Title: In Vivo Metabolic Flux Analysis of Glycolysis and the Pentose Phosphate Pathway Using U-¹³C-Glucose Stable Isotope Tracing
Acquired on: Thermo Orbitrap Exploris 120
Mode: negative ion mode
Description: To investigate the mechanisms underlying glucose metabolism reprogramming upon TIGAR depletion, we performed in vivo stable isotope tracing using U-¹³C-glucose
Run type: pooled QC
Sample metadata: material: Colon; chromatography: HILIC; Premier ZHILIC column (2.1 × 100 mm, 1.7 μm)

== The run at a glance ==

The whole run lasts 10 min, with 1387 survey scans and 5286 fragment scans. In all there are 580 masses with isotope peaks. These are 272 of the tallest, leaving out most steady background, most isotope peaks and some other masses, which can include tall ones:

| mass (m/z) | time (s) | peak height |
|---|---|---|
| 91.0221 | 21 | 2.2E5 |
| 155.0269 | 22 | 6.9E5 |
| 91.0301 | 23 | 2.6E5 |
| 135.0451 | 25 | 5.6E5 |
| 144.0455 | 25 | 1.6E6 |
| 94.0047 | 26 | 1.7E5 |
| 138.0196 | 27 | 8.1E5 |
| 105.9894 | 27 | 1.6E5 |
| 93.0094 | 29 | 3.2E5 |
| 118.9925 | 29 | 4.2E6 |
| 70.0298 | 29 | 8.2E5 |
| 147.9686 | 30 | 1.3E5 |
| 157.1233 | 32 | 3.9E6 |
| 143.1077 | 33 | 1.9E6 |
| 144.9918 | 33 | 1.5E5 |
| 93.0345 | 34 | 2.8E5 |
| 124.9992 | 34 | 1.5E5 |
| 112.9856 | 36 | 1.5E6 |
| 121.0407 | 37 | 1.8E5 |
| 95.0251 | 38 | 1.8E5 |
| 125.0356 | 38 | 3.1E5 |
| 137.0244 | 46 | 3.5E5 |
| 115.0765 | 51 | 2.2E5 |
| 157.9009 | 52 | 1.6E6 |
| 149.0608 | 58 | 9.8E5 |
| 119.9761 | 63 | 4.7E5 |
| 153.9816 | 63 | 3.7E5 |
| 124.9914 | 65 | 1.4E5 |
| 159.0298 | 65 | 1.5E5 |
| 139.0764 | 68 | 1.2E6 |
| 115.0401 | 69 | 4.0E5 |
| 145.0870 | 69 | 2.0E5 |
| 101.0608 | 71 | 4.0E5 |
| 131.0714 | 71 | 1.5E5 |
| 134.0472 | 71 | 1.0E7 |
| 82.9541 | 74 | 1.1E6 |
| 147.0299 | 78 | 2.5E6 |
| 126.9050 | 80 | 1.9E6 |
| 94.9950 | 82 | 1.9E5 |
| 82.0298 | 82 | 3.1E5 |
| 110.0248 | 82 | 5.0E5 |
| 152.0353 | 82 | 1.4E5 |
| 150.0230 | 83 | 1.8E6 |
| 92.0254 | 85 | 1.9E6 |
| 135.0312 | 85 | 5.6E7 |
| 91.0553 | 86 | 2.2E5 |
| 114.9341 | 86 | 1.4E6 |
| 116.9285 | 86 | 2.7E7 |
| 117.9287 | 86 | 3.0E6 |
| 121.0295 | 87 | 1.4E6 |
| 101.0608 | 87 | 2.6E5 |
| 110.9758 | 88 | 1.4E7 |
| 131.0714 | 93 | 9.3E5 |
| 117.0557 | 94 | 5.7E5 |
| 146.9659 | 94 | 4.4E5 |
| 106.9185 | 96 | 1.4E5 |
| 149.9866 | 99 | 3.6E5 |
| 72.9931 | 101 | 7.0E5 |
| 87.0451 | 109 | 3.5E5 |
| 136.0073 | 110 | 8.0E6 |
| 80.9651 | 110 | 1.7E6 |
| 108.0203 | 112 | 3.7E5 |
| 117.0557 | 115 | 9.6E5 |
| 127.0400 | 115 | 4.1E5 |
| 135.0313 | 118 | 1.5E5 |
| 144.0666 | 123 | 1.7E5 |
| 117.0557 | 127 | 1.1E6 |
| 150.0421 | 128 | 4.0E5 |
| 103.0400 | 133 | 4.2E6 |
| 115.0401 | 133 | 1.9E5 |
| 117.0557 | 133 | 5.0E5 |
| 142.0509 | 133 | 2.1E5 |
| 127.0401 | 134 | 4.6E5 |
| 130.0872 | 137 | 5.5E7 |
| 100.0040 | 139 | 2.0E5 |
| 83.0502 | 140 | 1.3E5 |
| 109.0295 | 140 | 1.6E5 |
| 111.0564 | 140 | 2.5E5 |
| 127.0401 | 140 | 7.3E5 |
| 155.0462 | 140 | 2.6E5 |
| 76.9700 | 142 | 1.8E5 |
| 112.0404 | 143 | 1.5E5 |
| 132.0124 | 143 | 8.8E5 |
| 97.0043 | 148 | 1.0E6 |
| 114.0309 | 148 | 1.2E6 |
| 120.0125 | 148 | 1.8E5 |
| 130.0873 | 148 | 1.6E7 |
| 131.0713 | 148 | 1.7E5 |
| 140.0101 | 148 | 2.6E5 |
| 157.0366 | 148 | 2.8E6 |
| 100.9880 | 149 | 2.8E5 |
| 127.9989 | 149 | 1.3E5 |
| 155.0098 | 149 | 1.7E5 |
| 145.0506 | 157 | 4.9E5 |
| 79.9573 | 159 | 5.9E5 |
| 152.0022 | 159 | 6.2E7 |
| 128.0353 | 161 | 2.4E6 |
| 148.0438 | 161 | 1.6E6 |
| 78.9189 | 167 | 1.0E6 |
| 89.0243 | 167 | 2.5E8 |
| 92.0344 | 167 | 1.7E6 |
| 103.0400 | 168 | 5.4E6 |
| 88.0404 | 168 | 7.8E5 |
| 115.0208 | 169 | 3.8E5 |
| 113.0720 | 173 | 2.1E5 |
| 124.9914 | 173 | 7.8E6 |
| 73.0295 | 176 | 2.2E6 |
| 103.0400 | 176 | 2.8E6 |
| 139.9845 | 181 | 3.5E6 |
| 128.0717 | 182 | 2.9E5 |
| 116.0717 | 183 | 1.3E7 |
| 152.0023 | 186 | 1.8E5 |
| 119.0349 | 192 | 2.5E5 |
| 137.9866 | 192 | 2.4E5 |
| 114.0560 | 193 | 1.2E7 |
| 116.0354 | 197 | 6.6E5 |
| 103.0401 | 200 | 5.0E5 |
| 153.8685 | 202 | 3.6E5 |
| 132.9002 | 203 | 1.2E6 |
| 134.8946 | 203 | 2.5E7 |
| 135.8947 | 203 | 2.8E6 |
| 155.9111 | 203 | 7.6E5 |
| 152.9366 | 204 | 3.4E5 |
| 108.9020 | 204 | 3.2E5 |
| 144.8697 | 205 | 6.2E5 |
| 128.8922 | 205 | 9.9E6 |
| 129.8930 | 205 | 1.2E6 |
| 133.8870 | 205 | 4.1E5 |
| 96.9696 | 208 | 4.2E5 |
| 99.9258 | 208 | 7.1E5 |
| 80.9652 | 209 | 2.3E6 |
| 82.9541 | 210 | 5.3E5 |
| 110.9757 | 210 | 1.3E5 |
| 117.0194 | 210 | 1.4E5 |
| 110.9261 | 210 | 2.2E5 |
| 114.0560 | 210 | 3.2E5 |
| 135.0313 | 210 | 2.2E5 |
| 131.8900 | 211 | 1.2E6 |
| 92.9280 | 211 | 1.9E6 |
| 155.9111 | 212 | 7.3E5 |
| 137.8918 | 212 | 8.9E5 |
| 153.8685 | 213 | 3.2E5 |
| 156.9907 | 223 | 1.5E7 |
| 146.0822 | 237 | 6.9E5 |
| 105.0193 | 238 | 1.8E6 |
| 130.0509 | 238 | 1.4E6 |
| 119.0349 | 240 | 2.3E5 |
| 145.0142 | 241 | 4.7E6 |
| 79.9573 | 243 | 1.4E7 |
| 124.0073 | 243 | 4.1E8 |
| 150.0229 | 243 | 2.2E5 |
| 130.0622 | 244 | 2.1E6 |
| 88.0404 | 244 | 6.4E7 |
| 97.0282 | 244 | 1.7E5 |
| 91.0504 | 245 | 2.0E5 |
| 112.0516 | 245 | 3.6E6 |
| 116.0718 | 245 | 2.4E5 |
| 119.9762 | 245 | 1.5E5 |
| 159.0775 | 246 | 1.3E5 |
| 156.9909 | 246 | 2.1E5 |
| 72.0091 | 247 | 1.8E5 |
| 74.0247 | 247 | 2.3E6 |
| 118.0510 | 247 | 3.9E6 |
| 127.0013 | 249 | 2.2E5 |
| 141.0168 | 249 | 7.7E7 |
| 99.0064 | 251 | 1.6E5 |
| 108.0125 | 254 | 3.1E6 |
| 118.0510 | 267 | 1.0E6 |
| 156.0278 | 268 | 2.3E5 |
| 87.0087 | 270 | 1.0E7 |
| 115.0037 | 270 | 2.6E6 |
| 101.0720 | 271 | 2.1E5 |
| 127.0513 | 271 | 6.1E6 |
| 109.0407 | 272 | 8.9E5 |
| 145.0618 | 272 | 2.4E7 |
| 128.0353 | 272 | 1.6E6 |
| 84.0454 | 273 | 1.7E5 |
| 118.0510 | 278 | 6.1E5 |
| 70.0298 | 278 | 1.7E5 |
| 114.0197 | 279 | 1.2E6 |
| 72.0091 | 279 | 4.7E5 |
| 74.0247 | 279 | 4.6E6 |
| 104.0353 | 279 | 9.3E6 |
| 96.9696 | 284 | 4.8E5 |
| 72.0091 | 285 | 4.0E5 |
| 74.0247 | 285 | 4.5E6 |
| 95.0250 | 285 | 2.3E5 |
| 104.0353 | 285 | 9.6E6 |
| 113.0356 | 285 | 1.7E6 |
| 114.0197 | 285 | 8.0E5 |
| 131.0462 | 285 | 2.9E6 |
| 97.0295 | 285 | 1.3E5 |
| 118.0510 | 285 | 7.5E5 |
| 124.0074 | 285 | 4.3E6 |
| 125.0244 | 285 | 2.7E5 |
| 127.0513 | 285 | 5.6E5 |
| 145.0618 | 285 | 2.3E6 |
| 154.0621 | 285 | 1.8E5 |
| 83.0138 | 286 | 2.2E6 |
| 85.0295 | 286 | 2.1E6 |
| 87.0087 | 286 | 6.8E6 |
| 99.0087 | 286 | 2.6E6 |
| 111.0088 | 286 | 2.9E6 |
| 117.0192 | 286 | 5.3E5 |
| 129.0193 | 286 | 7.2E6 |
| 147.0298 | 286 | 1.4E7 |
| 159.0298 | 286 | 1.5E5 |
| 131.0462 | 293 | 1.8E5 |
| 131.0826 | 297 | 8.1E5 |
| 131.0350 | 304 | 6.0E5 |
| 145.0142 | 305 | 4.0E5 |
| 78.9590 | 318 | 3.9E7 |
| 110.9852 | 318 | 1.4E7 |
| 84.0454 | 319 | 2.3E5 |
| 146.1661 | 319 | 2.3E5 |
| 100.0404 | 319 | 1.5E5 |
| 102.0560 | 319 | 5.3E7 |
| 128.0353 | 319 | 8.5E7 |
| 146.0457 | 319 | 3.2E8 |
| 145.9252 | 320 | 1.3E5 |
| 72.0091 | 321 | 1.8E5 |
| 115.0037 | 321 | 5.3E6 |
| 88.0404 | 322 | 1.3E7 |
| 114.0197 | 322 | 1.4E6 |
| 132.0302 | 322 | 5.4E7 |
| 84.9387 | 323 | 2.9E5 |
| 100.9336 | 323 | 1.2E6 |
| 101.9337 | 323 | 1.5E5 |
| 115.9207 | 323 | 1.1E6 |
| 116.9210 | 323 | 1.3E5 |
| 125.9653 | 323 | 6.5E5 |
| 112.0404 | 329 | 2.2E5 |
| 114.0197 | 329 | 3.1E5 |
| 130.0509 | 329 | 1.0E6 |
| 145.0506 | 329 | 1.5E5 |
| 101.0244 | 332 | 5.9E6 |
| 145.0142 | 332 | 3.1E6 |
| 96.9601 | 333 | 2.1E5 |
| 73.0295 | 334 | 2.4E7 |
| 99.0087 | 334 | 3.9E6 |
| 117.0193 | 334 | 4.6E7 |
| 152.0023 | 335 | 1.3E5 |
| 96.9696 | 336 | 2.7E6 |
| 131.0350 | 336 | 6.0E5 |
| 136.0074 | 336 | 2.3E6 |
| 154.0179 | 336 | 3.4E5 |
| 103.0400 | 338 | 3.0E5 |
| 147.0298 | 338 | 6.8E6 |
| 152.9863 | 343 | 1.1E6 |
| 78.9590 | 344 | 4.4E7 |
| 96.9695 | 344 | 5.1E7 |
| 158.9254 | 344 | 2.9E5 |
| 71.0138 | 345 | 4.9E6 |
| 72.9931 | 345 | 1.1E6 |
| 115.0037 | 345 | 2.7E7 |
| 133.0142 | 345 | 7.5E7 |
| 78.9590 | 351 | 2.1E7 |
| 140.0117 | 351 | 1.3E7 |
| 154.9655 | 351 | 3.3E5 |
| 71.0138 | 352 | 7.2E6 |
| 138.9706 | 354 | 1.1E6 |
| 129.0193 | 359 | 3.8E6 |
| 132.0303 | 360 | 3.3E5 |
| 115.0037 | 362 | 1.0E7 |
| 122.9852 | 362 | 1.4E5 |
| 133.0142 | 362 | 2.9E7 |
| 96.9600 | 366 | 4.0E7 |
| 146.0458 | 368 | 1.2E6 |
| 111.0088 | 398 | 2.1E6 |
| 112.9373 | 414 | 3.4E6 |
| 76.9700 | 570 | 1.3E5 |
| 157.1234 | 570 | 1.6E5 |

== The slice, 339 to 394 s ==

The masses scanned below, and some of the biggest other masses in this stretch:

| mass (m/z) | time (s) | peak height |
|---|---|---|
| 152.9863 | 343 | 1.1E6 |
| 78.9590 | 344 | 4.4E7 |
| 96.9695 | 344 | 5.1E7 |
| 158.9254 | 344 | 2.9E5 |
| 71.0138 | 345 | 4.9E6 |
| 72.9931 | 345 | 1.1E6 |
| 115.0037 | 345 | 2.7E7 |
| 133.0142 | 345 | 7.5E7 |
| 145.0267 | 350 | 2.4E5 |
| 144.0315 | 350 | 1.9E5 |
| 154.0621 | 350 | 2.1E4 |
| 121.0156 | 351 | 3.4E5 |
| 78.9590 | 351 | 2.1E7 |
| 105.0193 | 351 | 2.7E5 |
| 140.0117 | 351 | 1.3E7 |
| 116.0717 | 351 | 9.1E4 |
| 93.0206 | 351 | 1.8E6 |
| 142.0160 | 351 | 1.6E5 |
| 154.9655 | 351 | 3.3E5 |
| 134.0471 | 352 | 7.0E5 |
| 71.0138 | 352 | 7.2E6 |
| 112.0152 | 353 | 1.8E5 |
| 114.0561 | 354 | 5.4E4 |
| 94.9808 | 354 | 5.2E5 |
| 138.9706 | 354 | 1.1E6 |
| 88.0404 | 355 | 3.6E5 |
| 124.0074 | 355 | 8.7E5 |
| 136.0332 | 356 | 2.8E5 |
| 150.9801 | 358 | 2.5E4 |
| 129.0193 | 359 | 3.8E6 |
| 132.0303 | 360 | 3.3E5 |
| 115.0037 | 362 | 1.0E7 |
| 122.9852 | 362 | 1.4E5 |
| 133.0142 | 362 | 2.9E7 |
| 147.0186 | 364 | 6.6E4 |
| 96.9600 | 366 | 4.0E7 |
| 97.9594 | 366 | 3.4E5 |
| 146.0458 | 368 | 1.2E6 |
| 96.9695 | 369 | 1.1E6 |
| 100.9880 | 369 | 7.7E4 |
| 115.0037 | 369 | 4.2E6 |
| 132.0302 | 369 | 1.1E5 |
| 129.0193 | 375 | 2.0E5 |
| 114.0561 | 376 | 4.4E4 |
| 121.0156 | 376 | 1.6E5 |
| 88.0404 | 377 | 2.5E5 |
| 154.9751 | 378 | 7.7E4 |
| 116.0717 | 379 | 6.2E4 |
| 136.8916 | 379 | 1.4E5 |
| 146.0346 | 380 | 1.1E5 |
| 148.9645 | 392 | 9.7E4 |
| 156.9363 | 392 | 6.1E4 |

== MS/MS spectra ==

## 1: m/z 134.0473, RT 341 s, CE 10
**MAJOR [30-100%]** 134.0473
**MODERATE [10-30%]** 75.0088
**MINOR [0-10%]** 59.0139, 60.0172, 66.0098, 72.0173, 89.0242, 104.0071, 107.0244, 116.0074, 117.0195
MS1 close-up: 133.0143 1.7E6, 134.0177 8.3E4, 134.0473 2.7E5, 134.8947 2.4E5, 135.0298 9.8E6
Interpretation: Ion formula C5H4N5-; adduct and structure open.

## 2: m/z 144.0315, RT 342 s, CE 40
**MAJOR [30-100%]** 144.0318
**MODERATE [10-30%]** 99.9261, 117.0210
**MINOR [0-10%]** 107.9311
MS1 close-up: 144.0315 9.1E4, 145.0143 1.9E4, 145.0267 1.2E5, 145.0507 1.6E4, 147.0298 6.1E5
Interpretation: Ion formula C6H2N5-; adduct and structure open. A better scan would help confirm this.

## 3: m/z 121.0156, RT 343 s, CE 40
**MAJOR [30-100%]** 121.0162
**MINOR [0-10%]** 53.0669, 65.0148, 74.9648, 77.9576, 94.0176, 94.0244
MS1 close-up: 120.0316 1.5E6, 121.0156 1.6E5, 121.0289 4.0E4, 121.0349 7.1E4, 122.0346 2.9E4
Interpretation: Ion formula probably C4HN4O-. A better scan would help confirm this.

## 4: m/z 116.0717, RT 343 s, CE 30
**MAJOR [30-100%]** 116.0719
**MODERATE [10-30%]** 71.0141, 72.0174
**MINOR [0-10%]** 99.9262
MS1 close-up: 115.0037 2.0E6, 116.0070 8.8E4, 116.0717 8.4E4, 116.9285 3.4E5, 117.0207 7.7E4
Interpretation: Likely formula C5H11NO2 ([M-H]-, ion C5H10NO2-). The spectrum may be mixed.

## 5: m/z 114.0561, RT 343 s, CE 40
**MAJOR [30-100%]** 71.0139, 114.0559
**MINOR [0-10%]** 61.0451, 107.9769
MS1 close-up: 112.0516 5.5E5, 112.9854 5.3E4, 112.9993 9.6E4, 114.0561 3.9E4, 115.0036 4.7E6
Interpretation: Likely formula C5H9NO2 ([M-H]-, ion C5H8NO2-).
Peak formulas, by exact mass: 114.0559 = C5H8NO2- precursor | 71.0139 = C3H3O2- loss of C2H5N

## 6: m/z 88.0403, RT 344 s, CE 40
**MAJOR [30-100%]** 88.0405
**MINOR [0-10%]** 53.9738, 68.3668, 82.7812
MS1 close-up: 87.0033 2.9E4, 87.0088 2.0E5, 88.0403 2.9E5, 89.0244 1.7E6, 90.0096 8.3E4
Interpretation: Ion formula probably C3H6NO2-. A better scan would help confirm this.

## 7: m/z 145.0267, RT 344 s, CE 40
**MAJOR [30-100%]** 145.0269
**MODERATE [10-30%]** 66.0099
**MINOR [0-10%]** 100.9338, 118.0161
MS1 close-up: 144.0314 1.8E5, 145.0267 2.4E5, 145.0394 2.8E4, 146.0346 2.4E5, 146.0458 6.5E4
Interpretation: Likely formula C5H2N6 ([M-H]-, ion C5HN6-).

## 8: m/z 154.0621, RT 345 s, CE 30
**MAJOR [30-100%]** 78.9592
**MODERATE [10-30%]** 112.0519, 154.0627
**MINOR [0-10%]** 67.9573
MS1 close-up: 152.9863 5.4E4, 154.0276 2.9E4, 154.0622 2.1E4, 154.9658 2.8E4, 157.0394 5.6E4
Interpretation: Ion formula C6H8N3O2-; adduct and structure open. A better scan would help confirm this. Much of the strong signal is not assigned to this ion. The spectrum may be mixed.

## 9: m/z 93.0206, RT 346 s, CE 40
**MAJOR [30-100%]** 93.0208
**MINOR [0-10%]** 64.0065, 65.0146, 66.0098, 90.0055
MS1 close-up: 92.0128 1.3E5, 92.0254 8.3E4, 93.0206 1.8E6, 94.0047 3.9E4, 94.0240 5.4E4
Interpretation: Likely formula C3H2N4 ([M-H]-, ion C3HN4-).

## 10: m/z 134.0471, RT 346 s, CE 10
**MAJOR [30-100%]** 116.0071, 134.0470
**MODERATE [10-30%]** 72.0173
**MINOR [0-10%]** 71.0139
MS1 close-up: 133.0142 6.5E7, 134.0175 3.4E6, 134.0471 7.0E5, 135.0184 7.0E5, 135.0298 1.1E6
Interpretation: Ion formula probably C5H4N5-. The spectrum may be mixed.

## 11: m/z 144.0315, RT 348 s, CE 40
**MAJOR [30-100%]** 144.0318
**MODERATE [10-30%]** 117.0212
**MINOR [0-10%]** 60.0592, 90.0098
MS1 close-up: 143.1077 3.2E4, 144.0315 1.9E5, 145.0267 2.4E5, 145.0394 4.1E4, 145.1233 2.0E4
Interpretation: Ion formula C6H2N5-; adduct and structure open.
Peak formulas, by exact mass: 144.0318 = C6H2N5- precursor | 90.0098 = C4N3- loss of C2H2N2

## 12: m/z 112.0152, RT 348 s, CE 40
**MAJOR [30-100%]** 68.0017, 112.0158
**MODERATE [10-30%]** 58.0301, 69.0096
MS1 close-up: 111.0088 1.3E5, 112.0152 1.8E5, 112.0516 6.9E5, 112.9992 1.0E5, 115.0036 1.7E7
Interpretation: Likely formula C3H3N3O2 ([M-H]-, ion C3H2N3O2-).
Peak formulas, by exact mass: 112.0158 = C3H2N3O2- precursor | 69.0096 = C2HN2O- loss of HNCO | 68.0017 = C2N2O-•

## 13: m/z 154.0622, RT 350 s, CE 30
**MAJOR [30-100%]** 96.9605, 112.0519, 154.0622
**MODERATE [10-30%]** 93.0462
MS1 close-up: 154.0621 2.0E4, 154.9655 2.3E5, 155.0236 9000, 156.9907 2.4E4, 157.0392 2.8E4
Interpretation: Ion formula C6H8N3O2-; adduct and structure open.
Peak formulas, by exact mass: 154.0622 = C6H8N3O2- precursor | 112.0519 = C4H6N3O- loss of C2H2O | 93.0462 = C5H5N2- loss of CH3NO2

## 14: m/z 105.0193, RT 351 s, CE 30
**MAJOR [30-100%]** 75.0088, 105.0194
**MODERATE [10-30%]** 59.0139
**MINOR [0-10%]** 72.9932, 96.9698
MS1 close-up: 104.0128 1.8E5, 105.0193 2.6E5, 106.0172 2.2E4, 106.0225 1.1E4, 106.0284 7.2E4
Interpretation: Ion formula C3H5O4-; adduct and structure open. Likely class: Organooxygen compounds.
Peak formulas, by exact mass: 105.0194 = C3H5O4- precursor | 75.0088 = C2H3O3- loss of CH2O | 72.9932 = C2HO3- loss of CH4O | 59.0139 = C2H3O2- loss of CH2O2

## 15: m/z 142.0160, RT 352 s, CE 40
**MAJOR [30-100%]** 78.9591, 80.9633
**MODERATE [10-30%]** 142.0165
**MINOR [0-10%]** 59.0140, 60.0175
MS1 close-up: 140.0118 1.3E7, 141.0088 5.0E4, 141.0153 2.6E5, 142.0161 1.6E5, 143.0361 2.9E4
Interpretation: Reads as inorganic or metal-containing ion.

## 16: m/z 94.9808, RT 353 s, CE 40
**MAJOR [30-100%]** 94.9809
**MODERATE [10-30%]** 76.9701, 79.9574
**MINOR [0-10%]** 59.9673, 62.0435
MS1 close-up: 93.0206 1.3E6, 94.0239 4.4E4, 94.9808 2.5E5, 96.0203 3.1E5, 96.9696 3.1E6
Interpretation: Likely formula CH4O3S ([M-H]-, ion CH3O3S-).
Peak formulas, by exact mass: 94.9809 = CH3O3S- precursor | 76.9701 = CHO2S- loss of H2O
Candidates for CH4O3S [M-H]-, with the chance of each: Methanesulfonic acid, CS(=O)(=O)O (30%) | C=S(=O)(O)O (7%) | something else (63%)

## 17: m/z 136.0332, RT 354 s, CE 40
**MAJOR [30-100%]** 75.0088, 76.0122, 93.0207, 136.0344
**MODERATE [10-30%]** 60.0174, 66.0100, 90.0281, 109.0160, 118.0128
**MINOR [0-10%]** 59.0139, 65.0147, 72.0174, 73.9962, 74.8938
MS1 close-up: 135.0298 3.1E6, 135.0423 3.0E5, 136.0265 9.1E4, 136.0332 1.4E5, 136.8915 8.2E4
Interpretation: Neutral losses: C2H4O2 to 76.0122. Fragments with one fitting formula: 59.0139 C2H3O2-. No confident formula. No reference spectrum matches. The spectrum may be mixed.

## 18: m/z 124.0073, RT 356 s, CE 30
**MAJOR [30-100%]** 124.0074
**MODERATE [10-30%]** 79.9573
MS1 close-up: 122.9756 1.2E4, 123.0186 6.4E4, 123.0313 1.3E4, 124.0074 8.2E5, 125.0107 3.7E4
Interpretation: [M-H]- of C2H7NO3S: Taurine, NCCS(=O)(=O)O. Likely class: Organic sulfonic acids and derivatives.
Candidates for C2H7NO3S [M-H]-, with the chance of each: Taurine, NCCS(=O)(=O)O (93%) | something else (7%)

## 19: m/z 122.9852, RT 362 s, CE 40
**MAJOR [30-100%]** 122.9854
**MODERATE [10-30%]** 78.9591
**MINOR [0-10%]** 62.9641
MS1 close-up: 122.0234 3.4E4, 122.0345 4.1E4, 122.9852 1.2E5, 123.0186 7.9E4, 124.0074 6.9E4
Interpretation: Likely formula C2H5O4P ([M-H]-, ion C2H4O4P-).
Peak formulas, by exact mass: 122.9854 = C2H4O4P- precursor | 78.9591 = O3P- loss of C2H4O
Candidates for C2H5O4P [M-H]-, with the chance of each: 1-hydroxyethenylphosphonic acid, C=C(O)P(=O)(O)O (18%) | phosphonoacetaldehyde, O=CCP(=O)(O)O (18%) | oxiran-2-ylphosphonic acid, O=P(O)(O)C1CO1 (10%) | something else (54%)

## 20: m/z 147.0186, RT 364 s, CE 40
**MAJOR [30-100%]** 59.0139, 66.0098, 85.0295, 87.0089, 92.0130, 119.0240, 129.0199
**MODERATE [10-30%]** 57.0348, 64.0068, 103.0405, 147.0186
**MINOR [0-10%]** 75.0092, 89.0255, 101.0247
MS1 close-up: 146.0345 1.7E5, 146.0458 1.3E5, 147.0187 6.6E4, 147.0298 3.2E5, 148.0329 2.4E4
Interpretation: Neutral losses: CO to 119.0240. Fragments with one fitting formula: 101.0247 C4H5O3-, 87.0089 C3H3O3-, 75.0092 C2H3O3-. No confident formula. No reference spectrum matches. The spectrum may be mixed.

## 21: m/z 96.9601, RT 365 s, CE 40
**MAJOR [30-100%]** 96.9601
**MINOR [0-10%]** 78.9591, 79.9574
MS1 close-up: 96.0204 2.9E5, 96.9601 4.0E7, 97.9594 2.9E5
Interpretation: Ion formula HO4S-; adduct and structure open. May be an in-source fragment.

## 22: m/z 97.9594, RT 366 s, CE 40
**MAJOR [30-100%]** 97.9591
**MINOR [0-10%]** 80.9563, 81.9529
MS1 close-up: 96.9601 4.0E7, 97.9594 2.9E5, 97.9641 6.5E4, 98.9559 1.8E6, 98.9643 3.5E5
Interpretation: Reads as inorganic or metal-containing ion. A better scan would help confirm this.

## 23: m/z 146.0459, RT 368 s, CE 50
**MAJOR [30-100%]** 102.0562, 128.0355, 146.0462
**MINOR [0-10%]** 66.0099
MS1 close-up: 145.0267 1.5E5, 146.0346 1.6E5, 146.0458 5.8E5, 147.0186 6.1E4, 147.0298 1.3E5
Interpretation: [M-H]- of C5H9NO4: glutamic acid, NC(CCC(=O)O)C(=O)O. Likely class: Carboxylic acids and derivatives.
Peak formulas, by exact mass: 146.0462 = C5H8NO4- precursor | 128.0355 = C5H6NO3- loss of H2O | 102.0562 = C4H8NO2- loss of CO2
Candidates for C5H9NO4 [M-H]-, with the chance of each: glutamic acid, NC(CCC(=O)O)C(=O)O (96%) | something else (4%)

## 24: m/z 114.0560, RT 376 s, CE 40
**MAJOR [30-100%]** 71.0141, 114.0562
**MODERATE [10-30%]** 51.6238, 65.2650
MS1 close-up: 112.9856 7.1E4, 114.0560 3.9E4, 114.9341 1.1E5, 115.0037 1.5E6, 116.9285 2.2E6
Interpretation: Likely formula C5H9NO2 ([M-H]-, ion C5H8NO2-). A better scan would help confirm this.
Peak formulas, by exact mass: 114.0562 = C5H8NO2- precursor | 71.0141 = C3H3O2- loss of C2H5N

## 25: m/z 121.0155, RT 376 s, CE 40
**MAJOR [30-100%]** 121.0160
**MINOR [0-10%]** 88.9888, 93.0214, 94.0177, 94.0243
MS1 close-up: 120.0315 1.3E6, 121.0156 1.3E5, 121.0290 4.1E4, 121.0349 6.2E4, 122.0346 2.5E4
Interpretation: Ion formula probably C4HN4O-. A better scan would help confirm this.

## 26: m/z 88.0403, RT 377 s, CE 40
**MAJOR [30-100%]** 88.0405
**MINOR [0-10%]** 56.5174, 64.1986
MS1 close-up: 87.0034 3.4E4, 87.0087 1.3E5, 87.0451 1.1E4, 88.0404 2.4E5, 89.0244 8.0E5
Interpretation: Ion formula C3H6NO2-; adduct and structure open. May be an in-source fragment.

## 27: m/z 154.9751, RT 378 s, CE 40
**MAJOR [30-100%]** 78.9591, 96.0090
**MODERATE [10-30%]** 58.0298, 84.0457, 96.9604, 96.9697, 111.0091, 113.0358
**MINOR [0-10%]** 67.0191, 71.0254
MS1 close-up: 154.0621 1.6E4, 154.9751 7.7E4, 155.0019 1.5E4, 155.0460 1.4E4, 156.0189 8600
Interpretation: Likely formula C2H5O6P ([M-H]-, ion C2H4O6P-).

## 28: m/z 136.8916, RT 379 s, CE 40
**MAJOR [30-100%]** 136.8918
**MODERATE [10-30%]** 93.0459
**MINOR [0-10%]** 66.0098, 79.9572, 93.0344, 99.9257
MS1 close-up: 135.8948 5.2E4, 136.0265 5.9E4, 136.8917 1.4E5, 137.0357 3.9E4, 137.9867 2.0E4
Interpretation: No confident formula. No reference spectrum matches.

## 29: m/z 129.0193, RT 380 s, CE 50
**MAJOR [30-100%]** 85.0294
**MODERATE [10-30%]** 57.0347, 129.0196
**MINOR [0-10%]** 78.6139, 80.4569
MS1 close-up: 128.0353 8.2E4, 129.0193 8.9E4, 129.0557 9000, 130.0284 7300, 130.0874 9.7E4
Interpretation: Ion formula C5H5O4-; adduct and structure open.
Peak formulas, by exact mass: 129.0196 = C5H5O4- precursor | 85.0294 = C4H5O2- loss of CO2 | 57.0347 = C3H5O- loss of C2O3

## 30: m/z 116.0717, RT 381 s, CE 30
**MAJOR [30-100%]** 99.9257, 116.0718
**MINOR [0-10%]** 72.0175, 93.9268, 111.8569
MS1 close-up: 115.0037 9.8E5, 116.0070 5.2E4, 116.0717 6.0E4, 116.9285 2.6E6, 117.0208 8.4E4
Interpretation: Ion formula probably C5H10NO2-. The spectrum may be mixed.

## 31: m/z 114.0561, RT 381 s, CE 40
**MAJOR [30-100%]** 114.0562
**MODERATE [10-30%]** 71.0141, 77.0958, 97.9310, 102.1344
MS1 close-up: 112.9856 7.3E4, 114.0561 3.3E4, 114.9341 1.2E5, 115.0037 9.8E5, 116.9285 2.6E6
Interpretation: Likely formula C5H9NO2 ([M-H]-, ion C5H8NO2-).

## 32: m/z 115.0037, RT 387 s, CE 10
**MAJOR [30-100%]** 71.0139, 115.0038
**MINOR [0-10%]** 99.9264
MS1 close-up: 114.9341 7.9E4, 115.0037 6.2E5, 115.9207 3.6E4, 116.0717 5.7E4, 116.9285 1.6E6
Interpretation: Likely formula C4H4O4 ([M-H]-, ion C4H3O4-).
Peak formulas, by exact mass: 115.0038 = C4H3O4- precursor | 71.0139 = C3H3O2- loss of CO2
Candidates for C4H4O4 [M-H]-, with the chance of each: Fumaric acid, O=C(O)C=CC(=O)O (31%) | 3-hydroxy-4-oxobut-2-enoic acid, O=CC(O)=CC(=O)O (11%) | something else (58%)

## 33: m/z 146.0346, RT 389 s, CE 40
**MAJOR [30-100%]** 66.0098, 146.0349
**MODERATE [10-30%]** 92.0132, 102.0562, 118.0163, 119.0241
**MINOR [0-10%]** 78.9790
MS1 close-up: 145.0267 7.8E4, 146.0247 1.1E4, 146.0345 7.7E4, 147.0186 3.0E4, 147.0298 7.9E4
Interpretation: Neutral losses: HCN to 119.0241. No confident formula. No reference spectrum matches.

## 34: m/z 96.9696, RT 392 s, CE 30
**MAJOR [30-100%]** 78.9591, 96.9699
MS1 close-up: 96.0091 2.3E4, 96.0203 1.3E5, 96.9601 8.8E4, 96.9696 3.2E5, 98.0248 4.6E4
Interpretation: Reads as inorganic or metal-containing ion.

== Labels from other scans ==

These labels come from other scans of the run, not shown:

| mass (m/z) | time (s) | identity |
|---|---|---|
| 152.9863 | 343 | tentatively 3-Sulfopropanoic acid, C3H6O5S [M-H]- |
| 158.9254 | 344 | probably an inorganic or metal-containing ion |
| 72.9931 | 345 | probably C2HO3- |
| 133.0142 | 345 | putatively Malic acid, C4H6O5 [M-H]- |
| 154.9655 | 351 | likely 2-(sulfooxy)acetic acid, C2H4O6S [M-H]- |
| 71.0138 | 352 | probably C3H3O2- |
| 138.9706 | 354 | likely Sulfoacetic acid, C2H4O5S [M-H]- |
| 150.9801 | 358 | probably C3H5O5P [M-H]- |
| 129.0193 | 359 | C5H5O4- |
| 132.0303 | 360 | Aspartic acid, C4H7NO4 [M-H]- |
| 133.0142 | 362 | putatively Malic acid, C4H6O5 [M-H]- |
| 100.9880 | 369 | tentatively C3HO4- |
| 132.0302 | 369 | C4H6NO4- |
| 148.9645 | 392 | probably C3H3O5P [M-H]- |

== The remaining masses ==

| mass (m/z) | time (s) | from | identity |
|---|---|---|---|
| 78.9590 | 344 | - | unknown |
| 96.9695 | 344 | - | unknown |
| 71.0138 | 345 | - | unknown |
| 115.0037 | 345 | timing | probably [M-H-H2O]- of the molecule that gives 133.0142 (putatively Malic acid) |
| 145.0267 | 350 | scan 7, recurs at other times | probably C5H2N6 [M-H]- (perhaps background, or a peak's tail) |
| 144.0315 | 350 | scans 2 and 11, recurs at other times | probably C6H2N5- (perhaps background, or a peak's tail) |
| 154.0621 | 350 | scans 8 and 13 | probably C6H8N3O2- (the spectrum may be mixed) |
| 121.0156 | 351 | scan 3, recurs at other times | tentatively C4HN4O- (perhaps background, or a peak's tail) |
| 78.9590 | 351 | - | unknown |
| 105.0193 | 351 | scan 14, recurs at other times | C3H5O4- (perhaps background, or a peak's tail) |
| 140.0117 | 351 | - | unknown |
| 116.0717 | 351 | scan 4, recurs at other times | probably C5H11NO2 [M-H]- (the spectrum may be mixed) (perhaps background, or a peak's tail) |
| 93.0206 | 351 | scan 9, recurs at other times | probably C3H2N4 [M-H]- (perhaps background, or a peak's tail) |
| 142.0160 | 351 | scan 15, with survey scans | probably an isotope peak of 140.0117 |
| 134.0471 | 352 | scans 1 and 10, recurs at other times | probably C5H4N5- (perhaps background, or a peak's tail) |
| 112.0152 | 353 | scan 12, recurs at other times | probably C3H3N3O2 [M-H]- (perhaps background, or a peak's tail) |
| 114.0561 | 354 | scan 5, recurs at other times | probably C5H9NO2 [M-H]- (perhaps background, or a peak's tail) |
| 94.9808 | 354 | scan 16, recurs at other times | probably CH4O3S [M-H]- (perhaps background, or a peak's tail) |
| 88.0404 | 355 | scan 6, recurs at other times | tentatively C3H6NO2- (perhaps background, or a peak's tail) |
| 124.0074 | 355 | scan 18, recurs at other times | Taurine, C2H7NO3S [M-H]- (perhaps background, or a peak's tail) |
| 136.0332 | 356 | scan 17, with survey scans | probably an isotope peak of 135.0298 |
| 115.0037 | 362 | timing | probably [M-H-H2O]- of the molecule that gives 133.0142 (putatively Malic acid) |
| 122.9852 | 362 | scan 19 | probably C2H5O4P [M-H]- |
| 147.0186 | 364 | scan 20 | unknown |
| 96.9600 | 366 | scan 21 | probably HO4S- |
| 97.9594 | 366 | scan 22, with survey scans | probably an isotope peak of 96.9600 |
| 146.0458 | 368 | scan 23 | glutamic acid, C5H9NO4 [M-H]- |
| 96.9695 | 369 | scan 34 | probably an inorganic or metal-containing ion |
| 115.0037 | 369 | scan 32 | probably C4H4O4 [M-H]- |
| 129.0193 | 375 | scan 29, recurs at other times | C5H5O4- (perhaps background, or a peak's tail) |
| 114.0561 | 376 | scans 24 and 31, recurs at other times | probably C5H9NO2 [M-H]- (perhaps background, or a peak's tail) |
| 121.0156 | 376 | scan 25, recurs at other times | tentatively C4HN4O- (perhaps background, or a peak's tail) |
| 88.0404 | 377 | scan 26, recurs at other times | probably C3H6NO2- (perhaps background, or a peak's tail) |
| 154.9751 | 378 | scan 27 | probably C2H5O6P [M-H]- |
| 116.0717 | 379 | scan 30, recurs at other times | tentatively C5H10NO2- (the spectrum may be mixed) (perhaps background, or a peak's tail) |
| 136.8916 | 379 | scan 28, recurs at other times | unknown (perhaps background, or a peak's tail) |
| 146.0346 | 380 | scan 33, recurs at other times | unknown (perhaps background, or a peak's tail) |
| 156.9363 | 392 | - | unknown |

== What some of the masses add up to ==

- At 345 s, 2 masses probably come from one molecule, putatively Malic acid (C4H6O5): 133.0142 [M-H]- and 115.0037 [M-H-H2O]-.
- At 362 s, 2 masses probably come from one molecule, putatively Malic acid (C4H6O5): 133.0142 [M-H]- and 115.0037 [M-H-H2O]-.